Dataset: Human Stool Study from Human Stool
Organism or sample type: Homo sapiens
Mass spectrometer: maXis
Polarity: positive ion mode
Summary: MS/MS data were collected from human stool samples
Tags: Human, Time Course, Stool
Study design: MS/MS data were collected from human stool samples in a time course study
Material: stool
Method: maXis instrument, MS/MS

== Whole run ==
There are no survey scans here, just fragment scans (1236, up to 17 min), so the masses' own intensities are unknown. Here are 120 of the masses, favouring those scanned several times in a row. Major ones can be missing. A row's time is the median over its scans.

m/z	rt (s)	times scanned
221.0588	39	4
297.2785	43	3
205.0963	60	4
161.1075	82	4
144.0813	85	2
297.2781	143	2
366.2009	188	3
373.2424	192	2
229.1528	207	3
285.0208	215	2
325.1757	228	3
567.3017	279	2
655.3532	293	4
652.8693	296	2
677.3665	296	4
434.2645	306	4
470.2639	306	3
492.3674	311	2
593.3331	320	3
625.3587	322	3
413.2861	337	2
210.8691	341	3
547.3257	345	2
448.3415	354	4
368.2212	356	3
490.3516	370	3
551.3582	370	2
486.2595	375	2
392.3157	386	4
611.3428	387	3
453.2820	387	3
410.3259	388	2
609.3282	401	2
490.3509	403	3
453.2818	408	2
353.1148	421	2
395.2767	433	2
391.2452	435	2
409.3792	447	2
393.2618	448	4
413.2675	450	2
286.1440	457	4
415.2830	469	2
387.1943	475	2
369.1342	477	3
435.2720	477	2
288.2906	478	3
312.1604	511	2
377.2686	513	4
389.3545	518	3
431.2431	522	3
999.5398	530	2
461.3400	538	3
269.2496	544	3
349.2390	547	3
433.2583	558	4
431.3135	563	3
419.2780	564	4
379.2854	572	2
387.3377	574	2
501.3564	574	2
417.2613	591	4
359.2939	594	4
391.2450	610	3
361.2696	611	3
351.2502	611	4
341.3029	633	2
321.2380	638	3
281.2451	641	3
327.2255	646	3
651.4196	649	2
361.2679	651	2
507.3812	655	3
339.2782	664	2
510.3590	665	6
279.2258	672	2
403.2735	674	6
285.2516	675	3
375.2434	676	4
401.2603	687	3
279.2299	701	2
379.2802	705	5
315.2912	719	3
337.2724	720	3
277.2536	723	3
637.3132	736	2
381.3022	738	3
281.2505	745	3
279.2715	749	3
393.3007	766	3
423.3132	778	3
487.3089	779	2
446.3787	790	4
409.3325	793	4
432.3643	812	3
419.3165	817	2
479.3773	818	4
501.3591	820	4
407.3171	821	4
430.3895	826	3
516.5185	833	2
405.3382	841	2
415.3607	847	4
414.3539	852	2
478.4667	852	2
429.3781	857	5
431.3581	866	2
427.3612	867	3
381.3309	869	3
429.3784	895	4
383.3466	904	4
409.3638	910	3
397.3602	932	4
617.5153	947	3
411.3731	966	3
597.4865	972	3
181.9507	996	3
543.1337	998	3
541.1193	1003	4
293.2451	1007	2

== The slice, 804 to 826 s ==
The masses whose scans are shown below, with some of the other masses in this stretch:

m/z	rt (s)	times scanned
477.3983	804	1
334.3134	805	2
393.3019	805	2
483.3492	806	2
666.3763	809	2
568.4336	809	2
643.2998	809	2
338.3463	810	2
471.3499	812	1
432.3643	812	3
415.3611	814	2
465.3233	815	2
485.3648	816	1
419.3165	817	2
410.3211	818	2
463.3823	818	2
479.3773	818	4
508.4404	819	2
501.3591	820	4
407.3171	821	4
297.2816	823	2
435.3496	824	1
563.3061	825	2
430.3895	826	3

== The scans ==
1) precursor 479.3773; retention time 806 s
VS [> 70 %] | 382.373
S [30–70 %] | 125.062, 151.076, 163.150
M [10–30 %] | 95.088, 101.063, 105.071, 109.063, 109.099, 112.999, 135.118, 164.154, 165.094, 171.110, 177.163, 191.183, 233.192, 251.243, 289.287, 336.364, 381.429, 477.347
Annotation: Small ions: 163.150 C12H19+, 135.118 C10H15+.

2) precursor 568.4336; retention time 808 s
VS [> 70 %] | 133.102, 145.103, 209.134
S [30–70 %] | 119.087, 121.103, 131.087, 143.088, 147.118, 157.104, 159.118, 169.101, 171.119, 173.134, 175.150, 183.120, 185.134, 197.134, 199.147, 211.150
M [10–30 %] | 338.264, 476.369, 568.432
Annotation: Candidate ion formulas, none certain: C36H58NO4+ 0.16; C31H58N3O6+ 0.11. Small ions: 121.103 C9H13+.

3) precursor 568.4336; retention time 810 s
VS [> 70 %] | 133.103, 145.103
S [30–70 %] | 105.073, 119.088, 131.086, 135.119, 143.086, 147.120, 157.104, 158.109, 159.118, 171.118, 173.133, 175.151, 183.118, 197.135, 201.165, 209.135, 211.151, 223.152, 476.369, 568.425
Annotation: Small ions: 135.119 C10H15+.

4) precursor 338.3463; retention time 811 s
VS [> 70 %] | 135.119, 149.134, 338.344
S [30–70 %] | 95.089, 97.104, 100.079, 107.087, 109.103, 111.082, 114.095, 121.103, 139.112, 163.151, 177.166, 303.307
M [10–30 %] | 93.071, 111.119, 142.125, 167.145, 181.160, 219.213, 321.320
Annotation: Tentatively the lipid FA 22:1 amide (C22H43NO, [M+H]+).
Peak formulas, by exact mass:
- 338.344 = C22H44NO+ precursor
- 303.307 = C22H39+ (H2O + NH3 lost)
- 181.160 = C12H21O+
- 177.166 = C13H21+
- 167.145 = C11H19O+
- 149.134 = C11H17+
- 142.125 = C8H16NO+
- 139.112 = C9H15O+
- 121.103 = C9H13+
- 111.082 = C7H11O+
- 109.103 = C8H13+
- 107.087 = C8H11+
- 93.071 = C7H9+

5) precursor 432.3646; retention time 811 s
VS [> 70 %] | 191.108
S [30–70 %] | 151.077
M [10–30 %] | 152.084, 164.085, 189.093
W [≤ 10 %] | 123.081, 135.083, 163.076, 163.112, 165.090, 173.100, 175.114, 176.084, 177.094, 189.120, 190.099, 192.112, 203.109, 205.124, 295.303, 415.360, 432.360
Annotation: Candidate ion formulas, none certain: C24H50NO5+ 0.14.

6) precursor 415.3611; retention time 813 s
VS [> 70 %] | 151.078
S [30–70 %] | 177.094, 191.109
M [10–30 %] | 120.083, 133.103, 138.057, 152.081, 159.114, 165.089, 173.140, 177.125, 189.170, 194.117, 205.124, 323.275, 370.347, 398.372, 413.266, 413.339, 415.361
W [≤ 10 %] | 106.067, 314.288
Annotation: Tentative composition C28H47O2+. This scan alone may not settle the call.

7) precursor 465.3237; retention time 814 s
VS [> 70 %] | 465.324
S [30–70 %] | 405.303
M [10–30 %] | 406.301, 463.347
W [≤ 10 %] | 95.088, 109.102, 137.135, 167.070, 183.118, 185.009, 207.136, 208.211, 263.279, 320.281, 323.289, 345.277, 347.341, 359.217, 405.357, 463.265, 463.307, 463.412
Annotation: Losses from the precursor: C2H4O2 to 405.303. Small ions: 137.135 C10H17+, 109.102 C8H13+, 95.088 C7H11+.

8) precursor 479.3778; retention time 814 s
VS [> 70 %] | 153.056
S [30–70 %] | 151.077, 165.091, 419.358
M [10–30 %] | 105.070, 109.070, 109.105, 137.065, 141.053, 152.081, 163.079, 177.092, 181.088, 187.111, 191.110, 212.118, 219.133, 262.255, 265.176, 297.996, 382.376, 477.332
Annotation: Losses from the precursor: C2H4O2 to 419.358.

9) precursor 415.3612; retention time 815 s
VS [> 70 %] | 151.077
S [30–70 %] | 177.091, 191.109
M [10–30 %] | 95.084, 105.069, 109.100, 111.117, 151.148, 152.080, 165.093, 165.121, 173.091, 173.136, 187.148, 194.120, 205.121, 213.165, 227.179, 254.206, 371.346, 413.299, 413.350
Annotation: Tentative composition C28H47O2+. This scan alone may not settle the call.

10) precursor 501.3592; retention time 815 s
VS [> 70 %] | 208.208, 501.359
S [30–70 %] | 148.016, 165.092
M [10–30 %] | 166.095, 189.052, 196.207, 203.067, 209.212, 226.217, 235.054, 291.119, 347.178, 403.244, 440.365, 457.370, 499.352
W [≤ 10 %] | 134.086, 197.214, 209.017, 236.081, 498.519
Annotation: Losses from the precursor: CO2 to 457.370.

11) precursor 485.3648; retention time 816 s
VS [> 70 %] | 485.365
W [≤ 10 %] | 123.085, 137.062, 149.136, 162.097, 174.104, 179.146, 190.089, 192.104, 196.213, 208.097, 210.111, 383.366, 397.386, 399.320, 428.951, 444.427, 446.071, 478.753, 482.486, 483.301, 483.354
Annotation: The ion is C29H50NaO4+. Another ion of the same compound would help confirm this.

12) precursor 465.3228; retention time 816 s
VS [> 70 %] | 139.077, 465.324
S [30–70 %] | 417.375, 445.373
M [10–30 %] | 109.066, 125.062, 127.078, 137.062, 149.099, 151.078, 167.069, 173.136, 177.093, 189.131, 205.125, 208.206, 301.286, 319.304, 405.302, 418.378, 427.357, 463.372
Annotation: Losses from the precursor: C2H4O2 to 405.302. Small ions: 125.062 C7H9O2+.

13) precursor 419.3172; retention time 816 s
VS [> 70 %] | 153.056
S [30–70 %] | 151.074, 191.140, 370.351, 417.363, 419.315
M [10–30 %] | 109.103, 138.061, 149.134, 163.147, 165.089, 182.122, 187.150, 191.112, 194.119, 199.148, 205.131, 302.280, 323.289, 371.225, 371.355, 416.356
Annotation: Small ions: 149.134 C11H17+, 109.103 C8H13+.

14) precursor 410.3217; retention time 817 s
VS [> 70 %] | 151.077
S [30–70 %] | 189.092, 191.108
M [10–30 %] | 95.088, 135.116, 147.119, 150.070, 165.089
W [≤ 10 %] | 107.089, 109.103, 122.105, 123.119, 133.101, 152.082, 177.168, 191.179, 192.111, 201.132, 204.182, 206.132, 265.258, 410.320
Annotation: Small ions: 123.119 C9H15+, 109.103 C8H13+.

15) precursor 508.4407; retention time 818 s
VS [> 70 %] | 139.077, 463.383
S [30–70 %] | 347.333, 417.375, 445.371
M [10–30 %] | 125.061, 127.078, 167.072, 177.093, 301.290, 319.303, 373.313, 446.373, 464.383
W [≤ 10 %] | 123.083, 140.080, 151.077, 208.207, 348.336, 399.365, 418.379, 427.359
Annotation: Tentative composition C31H58NO4+.
Peak formulas, by exact mass:
- 463.383 = C29H51O4+ (C2H7N lost)
- 445.371 = C29H49O3+
- 427.359 = C29H47O2+
- 417.375 = C28H49O2+ (C3H9NO2 lost)
- 399.365 = C28H47O+
- 347.333 = C24H43O+
- 319.303 = C22H39O+
- 301.290 = C22H37+
- 208.207 = C14H26N+
- 177.093 = C11H13O2+
- 167.072 = C9H11O3+
- 151.077 = C9H11O2+
- 139.077 = C8H11O2+
- 127.078 = C7H11O2+
- 125.061 = C7H9O2+

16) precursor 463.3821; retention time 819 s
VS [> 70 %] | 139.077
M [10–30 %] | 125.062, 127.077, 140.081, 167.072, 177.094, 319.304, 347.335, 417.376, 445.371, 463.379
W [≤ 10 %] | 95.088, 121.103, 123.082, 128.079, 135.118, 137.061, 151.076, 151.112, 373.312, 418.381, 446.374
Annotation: The ion is C29H51O4+.
Peak formulas, by exact mass:
- 463.379 = C29H51O4+ precursor
- 445.371 = C29H49O3+ (H2O lost)
- 417.376 = C28H49O2+ (CH2O2 lost)
- 373.312 = C25H41O2+ (C4H10O2 lost)
- 347.335 = C24H43O+
- 319.304 = C22H39O+
- 177.094 = C11H13O2+
- 167.072 = C9H11O3+
- 151.112 = C10H15O+
- 151.076 = C9H11O2+
- 139.077 = C8H11O2+
- 137.061 = C8H9O2+
- 135.118 = C10H15+
- 127.077 = C7H11O2+
- 123.082 = C8H11O+
- 121.103 = C9H13+
- 95.088 = C7H11+

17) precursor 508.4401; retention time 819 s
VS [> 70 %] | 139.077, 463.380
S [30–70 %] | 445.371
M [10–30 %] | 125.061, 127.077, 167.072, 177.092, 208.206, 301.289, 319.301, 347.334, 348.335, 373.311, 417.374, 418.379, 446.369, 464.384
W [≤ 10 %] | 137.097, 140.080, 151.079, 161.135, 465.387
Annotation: Tentative composition C31H58NO4+.
Peak formulas, by exact mass:
- 463.380 = C29H51O4+ (C2H7N lost)
- 446.369 = C28H48NO3+
- 445.371 = C29H49O3+
- 417.374 = C28H49O2+ (C3H9NO2 lost)
- 347.334 = C24H43O+
- 319.301 = C22H39O+
- 301.289 = C22H37+
- 208.206 = C14H26N+
- 177.092 = C11H13O2+
- 167.072 = C9H11O3+
- 161.135 = C12H17+
- 139.077 = C8H11O2+
- 137.097 = C9H13O+
- 127.077 = C7H11O2+
- 125.061 = C7H9O2+

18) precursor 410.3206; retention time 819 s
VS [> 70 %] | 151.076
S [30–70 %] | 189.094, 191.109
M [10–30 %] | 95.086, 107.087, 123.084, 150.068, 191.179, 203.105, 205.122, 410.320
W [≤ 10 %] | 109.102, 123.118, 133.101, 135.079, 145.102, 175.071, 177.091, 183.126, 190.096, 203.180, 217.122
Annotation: Small ions: 123.118 C9H15+, 109.102 C8H13+, 107.087 C8H11+.

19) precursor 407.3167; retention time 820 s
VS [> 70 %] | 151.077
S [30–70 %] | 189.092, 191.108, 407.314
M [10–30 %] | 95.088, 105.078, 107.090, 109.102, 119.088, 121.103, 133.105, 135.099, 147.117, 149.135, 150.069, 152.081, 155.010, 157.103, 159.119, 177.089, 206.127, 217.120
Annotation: Tentative composition C25H43O4+.
Peak formulas, by exact mass:
- 407.314 = C25H43O4+ precursor
- 191.108 = C12H15O2+
- 189.092 = C12H13O2+
- 157.103 = C12H13+
- 151.077 = C9H11O2+
- 149.135 = C11H17+
- 147.117 = C11H15+
- 121.103 = C9H13+
- 119.088 = C9H11+
- 109.102 = C8H13+

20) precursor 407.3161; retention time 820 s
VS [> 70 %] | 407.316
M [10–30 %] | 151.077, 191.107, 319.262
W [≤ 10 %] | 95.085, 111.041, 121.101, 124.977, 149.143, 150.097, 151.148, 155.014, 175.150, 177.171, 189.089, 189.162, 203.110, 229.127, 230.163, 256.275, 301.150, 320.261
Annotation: Tentative composition C25H43O4+.

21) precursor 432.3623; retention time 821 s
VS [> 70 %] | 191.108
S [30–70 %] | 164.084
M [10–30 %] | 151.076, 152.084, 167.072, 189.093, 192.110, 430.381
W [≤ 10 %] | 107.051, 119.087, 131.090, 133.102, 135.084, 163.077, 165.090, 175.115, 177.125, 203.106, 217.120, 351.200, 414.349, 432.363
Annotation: Candidate ion formulas, none certain: C26H46N3O2+ 0.11.

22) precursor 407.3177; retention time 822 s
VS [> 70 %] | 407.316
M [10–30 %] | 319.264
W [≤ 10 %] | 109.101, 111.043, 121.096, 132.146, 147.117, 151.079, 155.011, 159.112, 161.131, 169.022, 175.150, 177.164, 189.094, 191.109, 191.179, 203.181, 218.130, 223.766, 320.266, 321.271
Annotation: Tentative composition C25H43O4+.
Peak formulas, by exact mass:
- 407.316 = C25H43O4+ precursor
- 319.264 = C21H35O2+ (C4H8O2 lost)
- 203.181 = C15H23+
- 191.179 = C14H23+
- 191.109 = C12H15O2+
- 189.094 = C12H13O2+
- 177.164 = C13H21+
- 175.150 = C13H19+
- 161.131 = C12H17+
- 147.117 = C11H15+
- 111.043 = C6H7O2+
- 109.101 = C8H13+

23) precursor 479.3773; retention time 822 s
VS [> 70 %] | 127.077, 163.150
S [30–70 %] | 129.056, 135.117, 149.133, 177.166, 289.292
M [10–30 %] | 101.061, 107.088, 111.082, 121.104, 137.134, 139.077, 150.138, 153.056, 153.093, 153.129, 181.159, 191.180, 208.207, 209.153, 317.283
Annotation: Candidate ion formulas, none certain: C29H51O5+ 0.40. Small ions: 163.150 C12H19+, 137.134 C10H17+.

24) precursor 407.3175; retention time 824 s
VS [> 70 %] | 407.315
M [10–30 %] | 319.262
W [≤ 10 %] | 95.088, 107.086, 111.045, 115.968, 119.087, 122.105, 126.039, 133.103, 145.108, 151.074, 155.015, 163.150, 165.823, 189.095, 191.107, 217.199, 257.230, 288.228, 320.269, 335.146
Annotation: Tentative composition C25H43O4+.
Peak formulas, by exact mass:
- 407.315 = C25H43O4+ precursor
- 319.262 = C21H35O2+ (C4H8O2 lost)
- 257.230 = C19H29+
- 191.107 = C12H15O2+
- 163.150 = C12H19+
- 151.074 = C9H11O2+
- 133.103 = C10H13+
- 119.087 = C9H11+
- 111.045 = C6H7O2+
- 107.086 = C8H11+

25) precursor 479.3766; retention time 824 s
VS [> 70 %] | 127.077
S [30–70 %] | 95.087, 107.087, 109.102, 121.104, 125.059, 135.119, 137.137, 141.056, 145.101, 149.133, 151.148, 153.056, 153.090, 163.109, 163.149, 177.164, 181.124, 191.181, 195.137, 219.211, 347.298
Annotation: Small ions: 107.087 C8H11+, 95.087 C7H11+.

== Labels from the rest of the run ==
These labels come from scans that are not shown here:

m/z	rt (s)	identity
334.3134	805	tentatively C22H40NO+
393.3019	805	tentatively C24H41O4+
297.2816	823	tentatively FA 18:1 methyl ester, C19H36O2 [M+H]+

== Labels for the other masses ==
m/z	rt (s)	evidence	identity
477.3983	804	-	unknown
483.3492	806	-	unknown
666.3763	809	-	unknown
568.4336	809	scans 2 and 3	unknown
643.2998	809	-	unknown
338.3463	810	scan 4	tentatively FA 22:1 amide, C22H43NO [M+H]+, usually a lab contaminant
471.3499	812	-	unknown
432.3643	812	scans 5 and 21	unknown
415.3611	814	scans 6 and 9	tentatively C28H47O2+
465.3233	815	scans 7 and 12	unknown
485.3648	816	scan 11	probably C29H50NaO4+
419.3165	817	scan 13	unknown
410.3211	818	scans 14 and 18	unknown
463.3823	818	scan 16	C29H51O4+
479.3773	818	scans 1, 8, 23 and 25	unknown
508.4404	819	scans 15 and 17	tentatively C31H58NO4+
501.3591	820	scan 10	unknown
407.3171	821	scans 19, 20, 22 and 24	tentatively C25H43O4+
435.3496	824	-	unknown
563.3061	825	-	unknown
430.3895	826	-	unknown